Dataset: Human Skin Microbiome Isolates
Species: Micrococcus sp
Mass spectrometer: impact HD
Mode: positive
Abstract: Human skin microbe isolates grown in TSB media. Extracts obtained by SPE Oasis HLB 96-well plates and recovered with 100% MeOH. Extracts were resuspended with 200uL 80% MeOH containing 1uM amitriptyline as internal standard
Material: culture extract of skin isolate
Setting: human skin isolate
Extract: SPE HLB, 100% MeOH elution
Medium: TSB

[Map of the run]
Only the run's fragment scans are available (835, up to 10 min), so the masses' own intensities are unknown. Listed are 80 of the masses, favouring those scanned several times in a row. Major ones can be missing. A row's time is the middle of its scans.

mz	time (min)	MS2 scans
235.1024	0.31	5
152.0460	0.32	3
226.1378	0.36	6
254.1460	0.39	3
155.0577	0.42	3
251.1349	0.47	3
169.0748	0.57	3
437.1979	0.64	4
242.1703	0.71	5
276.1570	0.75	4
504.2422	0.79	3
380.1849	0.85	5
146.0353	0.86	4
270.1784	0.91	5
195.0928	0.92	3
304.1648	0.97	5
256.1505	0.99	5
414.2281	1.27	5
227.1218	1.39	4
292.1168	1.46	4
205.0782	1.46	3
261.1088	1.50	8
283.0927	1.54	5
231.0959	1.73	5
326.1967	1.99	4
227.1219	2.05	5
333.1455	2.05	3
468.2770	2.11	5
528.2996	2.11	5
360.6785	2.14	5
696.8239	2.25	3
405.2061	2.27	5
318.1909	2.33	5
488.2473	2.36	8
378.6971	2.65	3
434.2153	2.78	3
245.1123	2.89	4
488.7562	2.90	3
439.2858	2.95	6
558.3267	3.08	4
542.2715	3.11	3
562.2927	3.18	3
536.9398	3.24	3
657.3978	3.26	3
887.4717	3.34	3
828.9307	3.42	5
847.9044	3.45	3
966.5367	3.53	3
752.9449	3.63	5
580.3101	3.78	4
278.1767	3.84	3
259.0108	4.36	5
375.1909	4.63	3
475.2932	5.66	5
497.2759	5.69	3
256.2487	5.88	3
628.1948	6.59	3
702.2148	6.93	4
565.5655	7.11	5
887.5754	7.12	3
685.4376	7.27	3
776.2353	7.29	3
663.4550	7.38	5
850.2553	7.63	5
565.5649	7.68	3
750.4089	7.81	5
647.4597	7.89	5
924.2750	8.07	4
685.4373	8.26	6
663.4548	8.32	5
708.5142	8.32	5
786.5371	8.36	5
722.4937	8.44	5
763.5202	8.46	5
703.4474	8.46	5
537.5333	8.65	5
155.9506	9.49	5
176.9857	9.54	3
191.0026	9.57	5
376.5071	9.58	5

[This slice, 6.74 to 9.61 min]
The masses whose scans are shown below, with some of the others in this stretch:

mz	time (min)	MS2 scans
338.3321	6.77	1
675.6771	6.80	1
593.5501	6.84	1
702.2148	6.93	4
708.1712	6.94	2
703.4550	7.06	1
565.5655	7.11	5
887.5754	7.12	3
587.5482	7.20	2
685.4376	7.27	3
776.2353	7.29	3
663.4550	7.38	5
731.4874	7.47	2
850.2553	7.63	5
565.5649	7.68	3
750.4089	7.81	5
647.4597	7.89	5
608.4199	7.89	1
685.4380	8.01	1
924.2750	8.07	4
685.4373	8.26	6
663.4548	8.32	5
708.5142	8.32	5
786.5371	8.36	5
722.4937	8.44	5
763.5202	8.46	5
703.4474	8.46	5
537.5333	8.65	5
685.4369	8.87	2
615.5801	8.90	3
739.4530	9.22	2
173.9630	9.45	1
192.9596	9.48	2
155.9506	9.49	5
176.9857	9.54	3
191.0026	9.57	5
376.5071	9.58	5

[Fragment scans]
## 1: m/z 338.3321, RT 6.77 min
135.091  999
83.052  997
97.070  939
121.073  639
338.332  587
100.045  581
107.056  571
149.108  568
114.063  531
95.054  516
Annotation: Formula: undetermined. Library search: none.

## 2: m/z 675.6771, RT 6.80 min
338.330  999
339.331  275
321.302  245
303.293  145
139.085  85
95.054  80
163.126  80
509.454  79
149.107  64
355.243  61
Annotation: Small ions: 149.107 C9H13N2+. Formula: undetermined. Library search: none.

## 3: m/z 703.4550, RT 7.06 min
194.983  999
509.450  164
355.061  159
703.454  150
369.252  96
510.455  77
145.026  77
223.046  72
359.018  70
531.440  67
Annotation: Best ion formula, uncertain: C35H69NaO10P+. Another ion of the same compound would help confirm this.

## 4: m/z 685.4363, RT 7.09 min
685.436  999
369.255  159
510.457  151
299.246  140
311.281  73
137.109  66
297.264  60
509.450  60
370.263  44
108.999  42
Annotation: Best ion formula, uncertain: C37H67O7P2+. A better scan would help confirm this.

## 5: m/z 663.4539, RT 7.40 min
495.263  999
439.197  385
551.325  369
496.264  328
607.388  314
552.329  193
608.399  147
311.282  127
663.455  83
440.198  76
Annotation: Composition C42H64O4P+; not identified further. A better scan would help confirm this.

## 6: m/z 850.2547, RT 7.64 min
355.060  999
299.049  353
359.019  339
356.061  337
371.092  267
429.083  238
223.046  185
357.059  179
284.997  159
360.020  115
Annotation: Best ion formula, uncertain: C42H44NO18+. Another ion of the same compound would help confirm this. Estimated probability 0.78.
Peaks: m/z 223.046 C7H11O8+; m/z 284.997 C6H7NO12+•; m/z 357.059 C18H13O8+; m/z 371.092 C23H15O5+; m/z 429.083 C21H17O10+

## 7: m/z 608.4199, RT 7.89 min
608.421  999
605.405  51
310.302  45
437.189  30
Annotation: Best ion formula, uncertain: C31H64NO6P2+. A better scan would help confirm this.

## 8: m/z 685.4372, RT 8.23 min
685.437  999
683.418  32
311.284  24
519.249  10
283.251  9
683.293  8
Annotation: Best ion formula, uncertain: C42H63NaO4P+.

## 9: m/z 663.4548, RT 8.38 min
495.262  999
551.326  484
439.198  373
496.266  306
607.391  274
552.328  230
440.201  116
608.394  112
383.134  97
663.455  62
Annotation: Composition C42H64O4P+; not identified further. A better scan would help confirm this.

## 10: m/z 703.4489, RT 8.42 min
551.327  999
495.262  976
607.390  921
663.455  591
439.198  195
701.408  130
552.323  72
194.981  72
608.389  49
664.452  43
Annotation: Best ion formula, uncertain: C42H65NaO5P+. Estimated probability 0.87.
Peaks: m/z 194.981 C6H5NaO4P+; m/z 495.262 C28H41NaO4P+; m/z 663.455 C42H64O4P+

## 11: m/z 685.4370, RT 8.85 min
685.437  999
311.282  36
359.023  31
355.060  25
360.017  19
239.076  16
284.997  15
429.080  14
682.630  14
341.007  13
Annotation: Composition C42H63NaO4P+; not identified further. Another ion of the same compound would help confirm this.

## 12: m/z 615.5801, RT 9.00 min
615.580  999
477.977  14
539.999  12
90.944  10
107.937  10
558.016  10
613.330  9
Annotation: Reads as inorganic or metal-containing ion. A better scan would help confirm this. Estimated probability 0.78.

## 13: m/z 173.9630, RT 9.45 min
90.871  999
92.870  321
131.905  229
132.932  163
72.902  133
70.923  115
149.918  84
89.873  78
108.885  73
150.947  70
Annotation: Reads as inorganic or metal-containing ion. Estimated probability 0.80.

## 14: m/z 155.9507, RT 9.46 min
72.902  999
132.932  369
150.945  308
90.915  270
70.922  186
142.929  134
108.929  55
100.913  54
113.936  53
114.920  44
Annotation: Reads as inorganic or metal-containing ion. Estimated probability 0.80.

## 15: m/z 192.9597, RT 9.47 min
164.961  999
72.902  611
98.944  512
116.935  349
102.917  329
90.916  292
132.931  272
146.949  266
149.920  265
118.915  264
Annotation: Reads as inorganic or metal-containing ion. Estimated probability 0.80.

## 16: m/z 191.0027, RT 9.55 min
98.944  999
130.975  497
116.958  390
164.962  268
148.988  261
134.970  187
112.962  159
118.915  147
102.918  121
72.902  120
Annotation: Reads as inorganic or metal-containing ion. Estimated probability 0.80.

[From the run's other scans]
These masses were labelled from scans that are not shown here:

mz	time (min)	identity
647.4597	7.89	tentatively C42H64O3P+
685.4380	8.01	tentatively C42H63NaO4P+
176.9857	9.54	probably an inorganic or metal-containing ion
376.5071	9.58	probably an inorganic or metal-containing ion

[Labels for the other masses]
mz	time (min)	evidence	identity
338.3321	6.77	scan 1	unassigned
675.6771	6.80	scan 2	unassigned
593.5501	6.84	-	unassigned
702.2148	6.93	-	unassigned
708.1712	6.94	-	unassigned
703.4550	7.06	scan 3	tentatively C35H69NaO10P+
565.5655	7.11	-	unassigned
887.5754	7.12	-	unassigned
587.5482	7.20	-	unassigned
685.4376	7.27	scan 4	tentatively C37H67O7P2+
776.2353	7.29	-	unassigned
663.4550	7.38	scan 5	probably C42H64O4P+
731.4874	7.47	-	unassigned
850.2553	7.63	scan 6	tentatively C42H44NO18+
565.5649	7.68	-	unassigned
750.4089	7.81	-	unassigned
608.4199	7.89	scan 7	tentatively C31H64NO6P2+
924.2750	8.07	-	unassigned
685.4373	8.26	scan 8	tentatively C42H63NaO4P+
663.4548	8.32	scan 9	probably C42H64O4P+
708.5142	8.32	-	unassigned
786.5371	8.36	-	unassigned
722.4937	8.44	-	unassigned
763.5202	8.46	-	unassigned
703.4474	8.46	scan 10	tentatively C42H65NaO5P+
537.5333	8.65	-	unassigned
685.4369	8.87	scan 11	probably C42H63NaO4P+
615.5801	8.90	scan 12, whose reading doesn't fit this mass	unassigned
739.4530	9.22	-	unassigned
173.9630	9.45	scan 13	probably an inorganic or metal-containing ion
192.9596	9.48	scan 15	probably an inorganic or metal-containing ion
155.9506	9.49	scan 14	probably an inorganic or metal-containing ion
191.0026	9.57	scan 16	probably an inorganic or metal-containing ion